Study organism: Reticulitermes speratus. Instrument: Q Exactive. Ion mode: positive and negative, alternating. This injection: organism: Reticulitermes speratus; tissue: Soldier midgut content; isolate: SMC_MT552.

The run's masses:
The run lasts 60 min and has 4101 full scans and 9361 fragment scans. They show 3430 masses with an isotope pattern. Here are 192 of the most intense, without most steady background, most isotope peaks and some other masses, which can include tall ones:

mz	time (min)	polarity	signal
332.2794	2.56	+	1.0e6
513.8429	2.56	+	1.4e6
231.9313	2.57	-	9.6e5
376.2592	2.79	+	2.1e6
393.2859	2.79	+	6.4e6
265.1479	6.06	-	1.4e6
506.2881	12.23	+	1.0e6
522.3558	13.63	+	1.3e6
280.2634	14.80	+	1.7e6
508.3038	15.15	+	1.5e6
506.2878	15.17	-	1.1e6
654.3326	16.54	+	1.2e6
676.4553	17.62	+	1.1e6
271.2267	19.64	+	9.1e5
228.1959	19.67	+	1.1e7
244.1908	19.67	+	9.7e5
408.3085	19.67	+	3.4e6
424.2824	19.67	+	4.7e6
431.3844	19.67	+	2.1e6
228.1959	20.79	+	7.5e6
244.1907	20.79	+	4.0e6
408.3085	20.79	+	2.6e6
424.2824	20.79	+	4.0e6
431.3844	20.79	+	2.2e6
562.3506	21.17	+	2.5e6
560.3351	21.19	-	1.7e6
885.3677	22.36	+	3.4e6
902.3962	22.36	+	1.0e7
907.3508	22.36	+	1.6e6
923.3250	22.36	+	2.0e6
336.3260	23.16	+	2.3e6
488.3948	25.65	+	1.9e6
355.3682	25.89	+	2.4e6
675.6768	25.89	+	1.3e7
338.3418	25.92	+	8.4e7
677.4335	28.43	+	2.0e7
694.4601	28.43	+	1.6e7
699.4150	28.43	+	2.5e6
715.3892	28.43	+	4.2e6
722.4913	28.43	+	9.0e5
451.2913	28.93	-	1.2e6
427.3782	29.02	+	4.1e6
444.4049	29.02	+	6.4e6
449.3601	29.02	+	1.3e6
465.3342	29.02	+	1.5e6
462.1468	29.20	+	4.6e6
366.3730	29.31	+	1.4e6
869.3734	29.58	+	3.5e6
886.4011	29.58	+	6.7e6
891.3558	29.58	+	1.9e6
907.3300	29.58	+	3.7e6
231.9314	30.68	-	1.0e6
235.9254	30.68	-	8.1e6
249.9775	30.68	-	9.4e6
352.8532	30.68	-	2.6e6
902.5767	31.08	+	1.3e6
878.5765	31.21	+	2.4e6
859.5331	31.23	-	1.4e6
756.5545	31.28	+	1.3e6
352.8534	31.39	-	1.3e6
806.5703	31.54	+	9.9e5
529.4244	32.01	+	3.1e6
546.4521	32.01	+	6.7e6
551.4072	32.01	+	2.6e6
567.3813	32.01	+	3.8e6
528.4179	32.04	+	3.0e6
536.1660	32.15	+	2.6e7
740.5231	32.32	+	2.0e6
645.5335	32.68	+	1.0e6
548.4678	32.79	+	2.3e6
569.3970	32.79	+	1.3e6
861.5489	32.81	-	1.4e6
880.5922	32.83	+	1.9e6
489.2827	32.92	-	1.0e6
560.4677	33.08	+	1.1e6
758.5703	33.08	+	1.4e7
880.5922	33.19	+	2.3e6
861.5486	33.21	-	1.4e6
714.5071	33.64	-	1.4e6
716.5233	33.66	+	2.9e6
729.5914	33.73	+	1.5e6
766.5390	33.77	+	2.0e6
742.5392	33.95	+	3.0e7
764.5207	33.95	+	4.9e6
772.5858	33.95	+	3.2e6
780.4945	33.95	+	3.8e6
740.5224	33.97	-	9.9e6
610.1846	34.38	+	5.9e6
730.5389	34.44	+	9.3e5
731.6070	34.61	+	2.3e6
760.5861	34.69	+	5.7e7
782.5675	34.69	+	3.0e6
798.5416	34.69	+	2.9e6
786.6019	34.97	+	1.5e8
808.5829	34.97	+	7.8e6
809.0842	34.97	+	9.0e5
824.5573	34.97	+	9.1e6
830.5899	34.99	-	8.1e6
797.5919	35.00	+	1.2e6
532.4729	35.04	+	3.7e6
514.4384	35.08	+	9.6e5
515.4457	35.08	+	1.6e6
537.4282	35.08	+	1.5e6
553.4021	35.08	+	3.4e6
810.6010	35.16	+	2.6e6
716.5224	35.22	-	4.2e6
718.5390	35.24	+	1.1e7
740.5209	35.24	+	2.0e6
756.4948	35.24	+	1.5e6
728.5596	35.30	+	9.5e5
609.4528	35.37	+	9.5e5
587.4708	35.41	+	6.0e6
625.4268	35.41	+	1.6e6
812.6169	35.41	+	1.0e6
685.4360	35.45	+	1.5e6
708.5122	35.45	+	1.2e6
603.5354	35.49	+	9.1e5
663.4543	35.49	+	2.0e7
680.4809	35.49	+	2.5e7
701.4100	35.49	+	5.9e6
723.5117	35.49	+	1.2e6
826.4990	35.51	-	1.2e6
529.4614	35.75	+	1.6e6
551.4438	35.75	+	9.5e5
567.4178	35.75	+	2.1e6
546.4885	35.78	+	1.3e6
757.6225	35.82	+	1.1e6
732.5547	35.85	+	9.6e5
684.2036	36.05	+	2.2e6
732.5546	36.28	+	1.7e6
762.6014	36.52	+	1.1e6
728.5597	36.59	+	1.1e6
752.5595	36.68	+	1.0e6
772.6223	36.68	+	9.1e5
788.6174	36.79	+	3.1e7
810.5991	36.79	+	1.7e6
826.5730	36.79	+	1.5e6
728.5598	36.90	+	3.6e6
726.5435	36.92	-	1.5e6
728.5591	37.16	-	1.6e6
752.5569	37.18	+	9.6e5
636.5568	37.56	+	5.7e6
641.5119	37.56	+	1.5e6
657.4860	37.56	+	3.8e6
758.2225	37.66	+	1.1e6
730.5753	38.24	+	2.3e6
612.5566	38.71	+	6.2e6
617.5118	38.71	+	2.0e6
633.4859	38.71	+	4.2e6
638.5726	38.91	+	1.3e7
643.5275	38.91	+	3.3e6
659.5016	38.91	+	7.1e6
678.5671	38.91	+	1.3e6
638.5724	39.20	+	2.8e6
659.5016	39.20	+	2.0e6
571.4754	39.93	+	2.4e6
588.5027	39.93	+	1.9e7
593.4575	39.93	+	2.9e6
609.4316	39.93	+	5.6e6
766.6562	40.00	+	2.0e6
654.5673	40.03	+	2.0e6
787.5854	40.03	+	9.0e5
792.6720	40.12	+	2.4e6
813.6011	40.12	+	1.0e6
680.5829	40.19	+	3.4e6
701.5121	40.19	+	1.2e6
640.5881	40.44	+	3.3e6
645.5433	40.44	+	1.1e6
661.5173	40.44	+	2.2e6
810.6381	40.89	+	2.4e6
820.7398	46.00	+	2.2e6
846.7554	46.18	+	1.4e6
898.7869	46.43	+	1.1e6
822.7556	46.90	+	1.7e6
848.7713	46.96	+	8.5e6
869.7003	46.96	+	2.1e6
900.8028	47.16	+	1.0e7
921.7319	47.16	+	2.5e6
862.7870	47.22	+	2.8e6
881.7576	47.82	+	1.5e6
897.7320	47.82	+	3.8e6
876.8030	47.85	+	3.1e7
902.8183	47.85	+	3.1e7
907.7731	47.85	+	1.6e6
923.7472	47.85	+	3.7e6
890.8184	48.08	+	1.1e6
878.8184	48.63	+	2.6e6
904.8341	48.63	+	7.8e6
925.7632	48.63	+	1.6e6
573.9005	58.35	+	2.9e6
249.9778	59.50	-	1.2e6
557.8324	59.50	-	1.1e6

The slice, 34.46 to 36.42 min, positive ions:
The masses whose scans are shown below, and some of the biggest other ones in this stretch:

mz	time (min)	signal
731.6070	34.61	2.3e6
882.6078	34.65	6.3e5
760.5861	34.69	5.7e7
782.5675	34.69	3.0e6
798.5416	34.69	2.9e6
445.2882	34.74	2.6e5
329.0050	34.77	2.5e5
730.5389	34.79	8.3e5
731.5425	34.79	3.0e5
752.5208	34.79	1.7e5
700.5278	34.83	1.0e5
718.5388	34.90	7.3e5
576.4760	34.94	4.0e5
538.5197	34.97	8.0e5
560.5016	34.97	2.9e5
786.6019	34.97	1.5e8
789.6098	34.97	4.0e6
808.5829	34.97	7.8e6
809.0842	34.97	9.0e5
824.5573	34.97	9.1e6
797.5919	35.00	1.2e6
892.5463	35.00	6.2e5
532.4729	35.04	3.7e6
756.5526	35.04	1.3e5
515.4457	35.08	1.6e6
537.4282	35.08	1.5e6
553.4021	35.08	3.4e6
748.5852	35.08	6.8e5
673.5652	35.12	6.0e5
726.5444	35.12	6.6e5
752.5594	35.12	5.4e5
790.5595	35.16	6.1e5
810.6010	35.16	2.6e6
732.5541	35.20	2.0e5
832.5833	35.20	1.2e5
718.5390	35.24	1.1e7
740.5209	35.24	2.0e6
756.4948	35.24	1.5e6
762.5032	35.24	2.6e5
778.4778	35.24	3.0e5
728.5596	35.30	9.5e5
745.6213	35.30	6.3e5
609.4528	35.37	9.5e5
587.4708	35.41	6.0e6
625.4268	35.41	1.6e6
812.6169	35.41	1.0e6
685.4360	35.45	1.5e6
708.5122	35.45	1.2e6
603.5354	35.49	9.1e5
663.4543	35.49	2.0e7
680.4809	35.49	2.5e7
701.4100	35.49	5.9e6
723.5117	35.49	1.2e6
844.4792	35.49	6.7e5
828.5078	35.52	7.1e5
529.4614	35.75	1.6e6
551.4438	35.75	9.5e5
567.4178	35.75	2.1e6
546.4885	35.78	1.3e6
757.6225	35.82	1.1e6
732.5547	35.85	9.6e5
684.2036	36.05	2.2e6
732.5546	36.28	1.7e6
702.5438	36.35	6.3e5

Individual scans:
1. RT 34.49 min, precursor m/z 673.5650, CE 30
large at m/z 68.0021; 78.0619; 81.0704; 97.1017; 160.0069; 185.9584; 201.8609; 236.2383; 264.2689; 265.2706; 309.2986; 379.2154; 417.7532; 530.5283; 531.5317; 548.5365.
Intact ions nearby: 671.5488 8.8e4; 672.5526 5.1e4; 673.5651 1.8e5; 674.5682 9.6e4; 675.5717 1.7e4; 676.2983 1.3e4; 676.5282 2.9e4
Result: Not annotated.

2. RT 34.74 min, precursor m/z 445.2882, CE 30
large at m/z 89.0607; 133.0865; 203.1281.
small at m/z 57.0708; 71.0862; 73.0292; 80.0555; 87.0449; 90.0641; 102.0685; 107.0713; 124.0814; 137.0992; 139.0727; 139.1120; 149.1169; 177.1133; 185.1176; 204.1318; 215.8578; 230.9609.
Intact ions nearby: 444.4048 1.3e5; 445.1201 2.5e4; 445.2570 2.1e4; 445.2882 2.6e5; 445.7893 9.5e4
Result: Unknown.

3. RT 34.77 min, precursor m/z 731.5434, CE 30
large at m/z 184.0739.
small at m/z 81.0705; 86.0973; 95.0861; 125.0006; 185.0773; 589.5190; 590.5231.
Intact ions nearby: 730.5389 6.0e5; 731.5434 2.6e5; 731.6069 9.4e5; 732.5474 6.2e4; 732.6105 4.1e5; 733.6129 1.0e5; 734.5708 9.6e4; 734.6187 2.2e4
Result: Best ion formula, uncertain: C40H77NO8P+. The spectrum may be mixed.

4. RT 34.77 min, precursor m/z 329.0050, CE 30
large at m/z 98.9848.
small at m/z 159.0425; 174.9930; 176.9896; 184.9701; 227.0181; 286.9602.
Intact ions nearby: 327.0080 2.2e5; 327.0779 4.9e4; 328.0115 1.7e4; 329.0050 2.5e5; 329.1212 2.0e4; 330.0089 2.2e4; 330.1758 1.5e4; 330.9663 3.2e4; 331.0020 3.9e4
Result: Formula candidates: C6H11N4O8P2+, score 0.12.

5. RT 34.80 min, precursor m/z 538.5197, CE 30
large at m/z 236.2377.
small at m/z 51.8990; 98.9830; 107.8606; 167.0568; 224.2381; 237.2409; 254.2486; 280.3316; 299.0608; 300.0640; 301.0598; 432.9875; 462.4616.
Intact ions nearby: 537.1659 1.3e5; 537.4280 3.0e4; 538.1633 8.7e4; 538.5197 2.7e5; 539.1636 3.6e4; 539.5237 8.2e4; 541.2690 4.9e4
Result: Likely formula C34H67NO3 ([M+H]+, ion C34H68NO3+). Confidence 0.93. Likely class: Sphingolipids. This scan alone may not settle the call.
Assigned peaks:
224.2381 C15H30N+
236.2377 C16H30N+
254.2486 C16H32NO+

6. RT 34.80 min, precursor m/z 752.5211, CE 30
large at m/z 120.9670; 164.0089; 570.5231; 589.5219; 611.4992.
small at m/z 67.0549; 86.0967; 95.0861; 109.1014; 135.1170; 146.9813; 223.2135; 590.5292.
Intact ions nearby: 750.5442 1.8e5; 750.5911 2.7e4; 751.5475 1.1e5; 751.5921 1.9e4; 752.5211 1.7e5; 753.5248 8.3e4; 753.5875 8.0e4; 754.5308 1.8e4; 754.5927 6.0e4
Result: Best ion formula, uncertain: C40H76NNaO8P+.
Assigned peaks:
67.0549 C5H7+
86.0967 C5H12N+
95.0861 C7H11+
109.1014 C8H13+
135.1170 C10H15+
146.9813 C2H5NaO4P+
164.0089 C2H8NNaO4P+
570.5231 C36H69NNaO2+
589.5219 C38H69O4+

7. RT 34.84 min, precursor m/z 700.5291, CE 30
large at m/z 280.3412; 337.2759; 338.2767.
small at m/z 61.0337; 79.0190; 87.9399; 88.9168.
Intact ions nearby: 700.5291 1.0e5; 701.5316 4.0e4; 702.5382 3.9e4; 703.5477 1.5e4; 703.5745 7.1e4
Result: Best ion formula, uncertain: C39H75NO7P+. This scan alone may not settle the call. Confidence 0.73.
Assigned peaks:
79.0190 C5H3O+

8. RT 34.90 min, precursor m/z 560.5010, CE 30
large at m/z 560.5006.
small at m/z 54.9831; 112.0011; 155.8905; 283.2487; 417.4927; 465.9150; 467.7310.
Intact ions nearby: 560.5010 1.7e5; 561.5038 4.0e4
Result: Appears at about the same time as scan 5, and the two masses fit one molecule, C34H67NO3, as [M+H]+ there and [M+Na]+ here. So this ion is probably C34H67NNaO3+.

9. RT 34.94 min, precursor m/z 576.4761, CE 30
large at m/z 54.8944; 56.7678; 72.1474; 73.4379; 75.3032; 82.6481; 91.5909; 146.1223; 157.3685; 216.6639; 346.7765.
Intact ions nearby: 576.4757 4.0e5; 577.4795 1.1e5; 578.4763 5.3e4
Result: Elutes with scan 5, and together they fit one molecule, C34H67NO3, as [M+H]+ there and [M+K]+ here. The ion is then C34H67KNO3+.

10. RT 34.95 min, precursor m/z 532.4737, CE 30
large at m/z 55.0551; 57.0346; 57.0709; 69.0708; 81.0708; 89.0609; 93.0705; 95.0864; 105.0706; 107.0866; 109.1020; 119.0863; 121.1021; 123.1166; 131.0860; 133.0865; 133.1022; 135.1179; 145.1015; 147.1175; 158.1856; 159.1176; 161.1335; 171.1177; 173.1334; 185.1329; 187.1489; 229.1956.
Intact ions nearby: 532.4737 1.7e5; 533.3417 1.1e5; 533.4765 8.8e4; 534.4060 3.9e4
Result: Best ion formula, uncertain: C34H62NO3+. Confidence 0.53.
Assigned peaks:
55.0551 C4H7+
57.0346 C3H5O+
57.0709 C4H9+
69.0708 C5H9+
81.0708 C6H9+
93.0705 C7H9+
95.0864 C7H11+
105.0706 C8H9+
107.0866 C8H11+
109.1020 C8H13+
119.0863 C9H11+
121.1021 C9H13+
123.1166 C9H15+
131.0860 C10H11+
133.1022 C10H13+
135.1179 C10H15+
145.1015 C11H13+
147.1175 C11H15+
159.1176 C12H15+
161.1335 C12H17+
171.1177 C13H15+
173.1334 C13H17+
185.1329 C14H17+
187.1489 C14H19+
229.1956 C17H25+

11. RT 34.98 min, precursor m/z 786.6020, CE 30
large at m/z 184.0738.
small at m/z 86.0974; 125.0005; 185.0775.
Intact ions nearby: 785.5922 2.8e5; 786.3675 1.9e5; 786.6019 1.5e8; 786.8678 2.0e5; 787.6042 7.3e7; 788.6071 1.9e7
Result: Fragments are those of a phosphatidylcholine. Mass fits PC 36:2, C44H84NO8P, as [M+H]+.
Assigned peaks:
86.0974 C5H12N+
184.0738 C5H15NO4P+

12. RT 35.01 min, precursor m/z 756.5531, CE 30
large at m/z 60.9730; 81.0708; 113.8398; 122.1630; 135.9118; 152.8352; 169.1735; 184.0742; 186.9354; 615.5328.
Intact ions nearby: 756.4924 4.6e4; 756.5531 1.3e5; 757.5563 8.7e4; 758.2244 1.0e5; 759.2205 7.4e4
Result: Best ion formula, uncertain: C42H79NO8P+. Much of the strong signal is not assigned to this ion.

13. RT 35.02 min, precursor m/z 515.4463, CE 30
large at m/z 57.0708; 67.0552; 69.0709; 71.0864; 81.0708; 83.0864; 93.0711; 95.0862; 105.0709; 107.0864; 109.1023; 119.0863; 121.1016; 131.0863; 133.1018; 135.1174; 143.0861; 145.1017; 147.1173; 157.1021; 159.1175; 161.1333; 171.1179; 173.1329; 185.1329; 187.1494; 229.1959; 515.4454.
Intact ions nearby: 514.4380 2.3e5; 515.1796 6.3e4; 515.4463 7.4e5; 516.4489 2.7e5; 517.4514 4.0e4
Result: Appears at about the same time as scan 10, and the two masses fit one molecule, C34H58O3, as [M+NH4]+ there and [M+H]+ here. So this ion is probably C34H59O3+.
Assigned peaks:
57.0708 C4H9+
67.0552 C5H7+
69.0709 C5H9+
71.0864 C5H11+
81.0708 C6H9+
83.0864 C6H11+
93.0711 C7H9+
95.0862 C7H11+
105.0709 C8H9+
107.0864 C8H11+
109.1023 C8H13+
119.0863 C9H11+
121.1016 C9H13+
131.0863 C10H11+
133.1018 C10H13+
135.1174 C10H15+
143.0861 C11H11+
145.1017 C11H13+
147.1173 C11H15+
157.1021 C12H13+
159.1175 C12H15+
161.1333 C12H17+
171.1179 C13H15+
173.1329 C13H17+
185.1329 C14H17+
187.1494 C14H19+
229.1959 C17H25+
515.4454 C34H59O3+ precursor

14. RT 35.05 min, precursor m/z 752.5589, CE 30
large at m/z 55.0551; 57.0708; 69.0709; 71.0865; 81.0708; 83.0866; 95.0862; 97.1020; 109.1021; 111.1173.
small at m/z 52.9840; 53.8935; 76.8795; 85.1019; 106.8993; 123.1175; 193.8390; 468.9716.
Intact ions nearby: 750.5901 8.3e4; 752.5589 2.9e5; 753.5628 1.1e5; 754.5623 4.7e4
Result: Best ion formula, uncertain: C43H79NO7P+. Confidence 0.77. Likely class: Glycerophospholipids.
Assigned peaks:
55.0551 C4H7+
57.0708 C4H9+
69.0709 C5H9+
71.0865 C5H11+
81.0708 C6H9+
83.0866 C6H11+
85.1019 C6H13+
95.0862 C7H11+
97.1020 C7H13+
109.1021 C8H13+
111.1173 C8H15+
123.1175 C9H15+

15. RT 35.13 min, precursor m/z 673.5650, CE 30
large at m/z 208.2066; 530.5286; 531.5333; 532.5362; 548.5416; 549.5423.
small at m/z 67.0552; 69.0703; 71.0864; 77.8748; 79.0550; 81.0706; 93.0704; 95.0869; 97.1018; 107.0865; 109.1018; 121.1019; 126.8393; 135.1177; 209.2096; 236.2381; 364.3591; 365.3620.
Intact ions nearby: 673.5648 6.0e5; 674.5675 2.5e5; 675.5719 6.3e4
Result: Likely formula C38H77N2O5P ([M+H]+, ion C38H78N2O5P+). This scan alone may not settle the call. Confidence 0.78.
Assigned peaks:
67.0552 C5H7+
69.0703 C5H9+
71.0864 C5H11+
79.0550 C6H7+
81.0706 C6H9+
93.0704 C7H9+
97.1018 C7H13+
107.0865 C8H11+
109.1018 C8H13+
121.1019 C9H13+
135.1177 C10H15+
208.2066 C14H26N+
236.2381 C16H30N+
364.3591 C24H46NO+
548.5416 C36H70NO2+
Candidates for C38H77N2O5P [M+H]+, with the chance of each:
CCCCCCCCCCCC=CC(O)C(COP(=O)(O)CCN)NC(=O)CCCCCCCCCCCCCCCCCCC (in silico): 0.11
none of these: 0.89

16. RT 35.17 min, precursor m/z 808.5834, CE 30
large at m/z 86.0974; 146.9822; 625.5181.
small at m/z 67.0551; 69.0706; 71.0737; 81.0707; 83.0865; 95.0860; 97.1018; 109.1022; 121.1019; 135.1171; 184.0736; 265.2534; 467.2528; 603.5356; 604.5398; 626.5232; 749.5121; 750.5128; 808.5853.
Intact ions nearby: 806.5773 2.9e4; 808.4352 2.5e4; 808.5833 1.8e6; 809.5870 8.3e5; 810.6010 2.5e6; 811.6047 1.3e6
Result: Comes out with scan 11, and together they fit one molecule, C44H84NO8P, as [M+H]+ there and [M+Na]+ here. That would make the ion C44H84NNaO8P+.
Assigned peaks:
86.0974 C5H12N+
146.9822 C2H5NaO4P+
749.5121 C41H75NaO8P+ (C3H9N lost)
808.5853 C44H84NNaO8P+ precursor

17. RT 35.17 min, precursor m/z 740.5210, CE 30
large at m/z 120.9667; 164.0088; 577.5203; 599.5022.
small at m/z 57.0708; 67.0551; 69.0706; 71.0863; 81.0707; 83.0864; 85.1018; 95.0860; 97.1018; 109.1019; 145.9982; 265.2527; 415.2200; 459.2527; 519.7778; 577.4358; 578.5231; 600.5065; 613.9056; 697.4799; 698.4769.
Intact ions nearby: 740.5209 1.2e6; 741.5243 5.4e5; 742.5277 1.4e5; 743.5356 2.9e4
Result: Likely formula C39H76NO8P ([M+Na]+, ion C39H76NNaO8P+). Confidence 0.90. Likely class: Glycerophospholipids.
Assigned peaks:
57.0708 C4H9+
69.0706 C5H9+
81.0707 C6H9+
95.0860 C7H11+
109.1019 C8H13+
145.9982 C2H6NNaO3P+
164.0088 C2H8NNaO4P+
577.5203 C37H69O4+
599.5022 C37H68NaO4+
697.4799 C37H71NaO8P+ (C2H5N lost)

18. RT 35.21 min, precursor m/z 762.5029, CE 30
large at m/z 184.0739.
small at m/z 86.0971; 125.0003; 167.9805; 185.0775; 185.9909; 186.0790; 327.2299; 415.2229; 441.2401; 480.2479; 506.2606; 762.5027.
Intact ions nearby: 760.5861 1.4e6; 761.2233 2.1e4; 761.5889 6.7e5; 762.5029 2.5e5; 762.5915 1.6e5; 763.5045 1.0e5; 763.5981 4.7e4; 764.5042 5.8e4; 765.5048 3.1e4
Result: Elutes with scan 17, and together they fit one molecule, C39H76NO8P, as [M+Na]+ there and [M+2Na-H]+ here. Going by this scan only: Best ion formula, uncertain: C41H74NNaO8P+. Confidence 0.78. Likely class: Glycerophospholipids.
Assigned peaks:
86.0971 C5H12N+
415.2229 C19H37NaO6P+
762.5027 C41H74NNaO8P+ precursor

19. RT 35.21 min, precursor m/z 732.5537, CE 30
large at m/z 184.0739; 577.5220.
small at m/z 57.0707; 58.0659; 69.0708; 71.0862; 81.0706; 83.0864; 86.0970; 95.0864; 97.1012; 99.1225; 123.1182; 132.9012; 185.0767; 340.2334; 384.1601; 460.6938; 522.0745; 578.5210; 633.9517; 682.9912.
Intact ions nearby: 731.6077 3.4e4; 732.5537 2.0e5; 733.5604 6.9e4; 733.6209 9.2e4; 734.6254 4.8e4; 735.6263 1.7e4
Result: phosphatidylcholine; PC 32:1; C40H78NO8P; [M+H]+.
Assigned peaks:
58.0659 C3H8N+
69.0708 C5H9+
71.0862 C5H11+
81.0706 C6H9+
83.0864 C6H11+
86.0970 C5H12N+
95.0864 C7H11+
97.1012 C7H13+
123.1182 C9H15+
184.0739 C5H15NO4P+
577.5220 C37H69O4+

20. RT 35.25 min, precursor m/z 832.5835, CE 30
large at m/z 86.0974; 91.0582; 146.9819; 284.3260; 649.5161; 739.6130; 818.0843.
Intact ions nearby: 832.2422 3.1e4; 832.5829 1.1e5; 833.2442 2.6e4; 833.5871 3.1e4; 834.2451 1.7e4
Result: Likely the lipid PC 38:4 (C46H84NO8P, [M+Na]+). This ion alone may not settle the call. Confidence 0.90.
Assigned peaks:
86.0974 C5H12N+
146.9819 C2H5NaO4P+
739.6130 C45H82NNaO5+•

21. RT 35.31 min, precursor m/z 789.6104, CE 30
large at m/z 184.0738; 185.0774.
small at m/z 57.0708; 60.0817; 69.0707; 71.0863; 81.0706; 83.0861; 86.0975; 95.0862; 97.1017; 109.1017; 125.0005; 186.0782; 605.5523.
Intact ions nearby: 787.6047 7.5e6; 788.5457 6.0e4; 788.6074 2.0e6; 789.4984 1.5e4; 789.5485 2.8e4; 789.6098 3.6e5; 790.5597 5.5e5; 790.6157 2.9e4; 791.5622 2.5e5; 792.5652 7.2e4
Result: Tentatively the lipid PE 38:2 (C43H82NO8P, [M+NH4]+). This ion alone may not settle the call. Confidence 0.50.
Assigned peaks:
86.0975 C5H12N+
95.0862 C7H11+
184.0738 C5H15NO4P+
605.5523 C39H73O4+

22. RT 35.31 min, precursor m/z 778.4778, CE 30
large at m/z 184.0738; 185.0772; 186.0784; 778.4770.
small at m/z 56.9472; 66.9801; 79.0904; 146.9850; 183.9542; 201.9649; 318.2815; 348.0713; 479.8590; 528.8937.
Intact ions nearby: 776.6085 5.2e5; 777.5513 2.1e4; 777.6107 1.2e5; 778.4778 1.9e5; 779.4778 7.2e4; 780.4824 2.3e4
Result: Best ion formula, uncertain: C39H75KNNaO8P+. This ion alone may not settle the call. Confidence 0.75.
Assigned peaks:
66.9801 CNaO2+
778.4770 C39H75KNNaO8P+ precursor

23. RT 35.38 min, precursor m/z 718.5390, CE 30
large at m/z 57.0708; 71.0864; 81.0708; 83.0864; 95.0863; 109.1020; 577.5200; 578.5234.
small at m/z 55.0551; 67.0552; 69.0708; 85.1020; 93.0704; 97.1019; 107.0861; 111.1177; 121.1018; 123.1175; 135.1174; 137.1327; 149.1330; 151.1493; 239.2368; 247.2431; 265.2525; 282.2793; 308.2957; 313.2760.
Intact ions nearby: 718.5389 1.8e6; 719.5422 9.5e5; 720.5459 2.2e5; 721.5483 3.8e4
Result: This mass peaks at the same time as that of scan 17, and together they fit one molecule, C39H76NO8P, as [M+Na]+ there and [M+H]+ here. PE 34:1, C39H76NO8P, [M+H]+; phosphatidylethanolamine by its class-specific fragments. Sum composition; the individual chains are not resolved.
Assigned peaks:
57.0708 C4H9+
67.0552 C5H7+
69.0708 C5H9+
71.0864 C5H11+
81.0708 C6H9+
83.0864 C6H11+
85.1020 C6H13+
93.0704 C7H9+
95.0863 C7H11+
97.1019 C7H13+
107.0861 C8H11+
109.1020 C8H13+
111.1177 C8H15+
121.1018 C9H13+
123.1175 C9H15+
135.1174 C10H15+
137.1327 C10H17+
149.1330 C11H17+
239.2368 C16H31O+
247.2431 C18H31+
265.2525 C18H33O+
282.2793 C18H36NO+
308.2957 C20H38NO+
577.5200 C37H69O4+

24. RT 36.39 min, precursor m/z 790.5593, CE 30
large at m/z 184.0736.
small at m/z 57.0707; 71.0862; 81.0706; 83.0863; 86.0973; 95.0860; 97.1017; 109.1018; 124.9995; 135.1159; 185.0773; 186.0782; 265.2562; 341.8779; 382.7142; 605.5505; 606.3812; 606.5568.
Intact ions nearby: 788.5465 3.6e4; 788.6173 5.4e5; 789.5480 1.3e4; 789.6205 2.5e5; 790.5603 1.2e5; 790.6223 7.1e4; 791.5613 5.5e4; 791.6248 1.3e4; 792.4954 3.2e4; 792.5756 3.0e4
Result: Likely formula C42H80NO10P ([M+H]+, ion C42H81NO10P+). Confidence 0.89. Likely class: Glycerophospholipids.
Assigned peaks:
57.0707 C4H9+
71.0862 C5H11+
81.0706 C6H9+
83.0863 C6H11+
86.0973 C5H12N+
95.0860 C7H11+
97.1017 C7H13+
109.1018 C8H13+
124.9995 C2H6O4P+
184.0736 C5H15NO4P+
605.5505 C39H73O4+

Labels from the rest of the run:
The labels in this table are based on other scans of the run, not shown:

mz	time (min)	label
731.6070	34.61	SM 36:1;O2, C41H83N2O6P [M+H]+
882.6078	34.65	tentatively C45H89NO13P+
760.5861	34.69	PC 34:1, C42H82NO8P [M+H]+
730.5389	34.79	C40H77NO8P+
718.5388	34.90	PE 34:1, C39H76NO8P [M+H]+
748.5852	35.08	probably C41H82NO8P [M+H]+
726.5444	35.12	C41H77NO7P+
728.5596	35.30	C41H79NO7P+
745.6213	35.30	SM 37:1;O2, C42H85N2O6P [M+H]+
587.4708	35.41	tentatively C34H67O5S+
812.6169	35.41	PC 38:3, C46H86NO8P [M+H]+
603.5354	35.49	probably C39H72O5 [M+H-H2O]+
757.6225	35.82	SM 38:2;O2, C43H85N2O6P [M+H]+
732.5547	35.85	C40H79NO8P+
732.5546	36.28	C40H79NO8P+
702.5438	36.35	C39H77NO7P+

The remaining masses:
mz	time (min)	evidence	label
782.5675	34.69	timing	probably [M+Na]+ of the molecule that gives 760.5861 (PC 34:1)
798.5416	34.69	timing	probably [M+K]+ of the molecule that gives 760.5861 (PC 34:1)
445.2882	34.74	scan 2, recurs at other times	unknown (perhaps background, or a peak's tail)
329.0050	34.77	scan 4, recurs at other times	unknown (perhaps background, or a peak's tail)
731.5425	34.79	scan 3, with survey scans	probably an isotope peak of 730.5389
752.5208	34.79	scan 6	tentatively C40H76NNaO8P+
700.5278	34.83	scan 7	tentatively C39H75NO7P+
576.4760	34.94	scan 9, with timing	probably [M+K]+ of the molecule that gives 538.5197 (C34H67NO3)
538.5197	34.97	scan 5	probably C34H67NO3 [M+H]+
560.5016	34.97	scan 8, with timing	probably [M+Na]+ of the molecule that gives 538.5197 (C34H67NO3)
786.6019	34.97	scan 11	PC 36:2, C44H84NO8P [M+H]+
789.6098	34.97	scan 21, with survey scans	probably an isotope peak of 786.6019, and not the ion that its scan alone suggests
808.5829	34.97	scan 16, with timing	probably [M+Na]+ of the molecule that gives 786.6019 (PC 36:2)
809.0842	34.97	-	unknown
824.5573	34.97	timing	probably [M+K]+ of the molecule that gives 786.6019 (PC 36:2)
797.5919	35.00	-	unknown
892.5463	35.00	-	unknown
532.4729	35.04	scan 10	tentatively C34H62NO3+, which with 515.4457, 537.4282 and 553.4021 fits [M+NH4]+ of C34H58O3
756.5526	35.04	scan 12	tentatively C42H79NO8P+ (the spectrum may be mixed)
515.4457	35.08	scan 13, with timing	probably [M+H]+ of the molecule that gives 532.4729 (tentatively C34H58O3)
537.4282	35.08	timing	probably [M+Na]+ of the molecule that gives 532.4729 (tentatively C34H58O3)
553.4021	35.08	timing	probably [M+K]+ of the molecule that gives 532.4729 (tentatively C34H58O3)
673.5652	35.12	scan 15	probably C38H77N2O5P [M+H]+
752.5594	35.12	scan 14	tentatively C43H79NO7P+
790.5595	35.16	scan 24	probably C42H80NO10P [M+H]+
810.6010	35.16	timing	probably [M+H]+ of the molecule that gives 832.5833 (likely PC 38:4)
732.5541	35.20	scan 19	PC 32:1, C40H78NO8P [M+H]+
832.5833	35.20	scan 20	likely PC 38:4, C46H84NO8P [M+Na]+
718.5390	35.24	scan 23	PE 34:1, C39H76NO8P [M+H]+
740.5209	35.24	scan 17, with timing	probably [M+Na]+ of the molecule that gives 718.5390 (PE 34:1)
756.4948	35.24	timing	probably [M+K]+ of the molecule that gives 718.5390 (PE 34:1)
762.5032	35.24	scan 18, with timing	tentatively C41H74NNaO8P+, though it may just be [M+2Na-H]+ of the molecule that gives 718.5390 (PE 34:1)
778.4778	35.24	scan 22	tentatively C39H75KNNaO8P+
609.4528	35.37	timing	probably [M+Na]+ of the molecule that gives 587.4708 (tentatively C34H66O5S)
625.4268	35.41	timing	probably [M+K]+ of the molecule that gives 587.4708 (tentatively C34H66O5S)
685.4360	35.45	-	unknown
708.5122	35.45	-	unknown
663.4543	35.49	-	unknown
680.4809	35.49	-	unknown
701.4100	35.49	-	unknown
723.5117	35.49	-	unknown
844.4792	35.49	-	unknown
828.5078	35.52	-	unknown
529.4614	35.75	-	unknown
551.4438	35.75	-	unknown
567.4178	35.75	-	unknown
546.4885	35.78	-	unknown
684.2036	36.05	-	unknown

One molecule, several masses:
- At 34.69 min, 3 masses probably come from one molecule, PC 34:1 (C42H82NO8P): 760.5861 [M+H]+, 782.5675 [M+Na]+ and 798.5416 [M+K]+.
- At 34.97 min, 3 masses probably come from one molecule, PC 36:2 (C44H84NO8P): 786.6019 [M+H]+, 808.5829 [M+Na]+ and 824.5573 [M+K]+.
- At 34.97 min, 3 masses probably come from one molecule, C34H67NO3: 538.5197 [M+H]+, 560.5016 [M+Na]+ and 576.4760 [M+K]+.
- At 35.04 min, 4 masses probably come from one molecule, C34H58O3: 532.4729 [M+NH4]+, 515.4457 [M+H]+, 537.4282 [M+Na]+ and 553.4021 [M+K]+.
- At 35.20 min, 2 masses probably come from one molecule, likely PC 38:4 (C46H84NO8P): 832.5833 [M+Na]+ and 810.6010 [M+H]+.
- At 35.24 min, 3 masses probably come from one molecule, PE 34:1 (C39H76NO8P): 718.5390 [M+H]+, 740.5209 [M+Na]+ and 756.4948 [M+K]+.
- At 35.41 min, 3 masses probably come from one molecule, C34H66O5S: 587.4708 [M+H]+, 609.4528 [M+Na]+ and 625.4268 [M+K]+.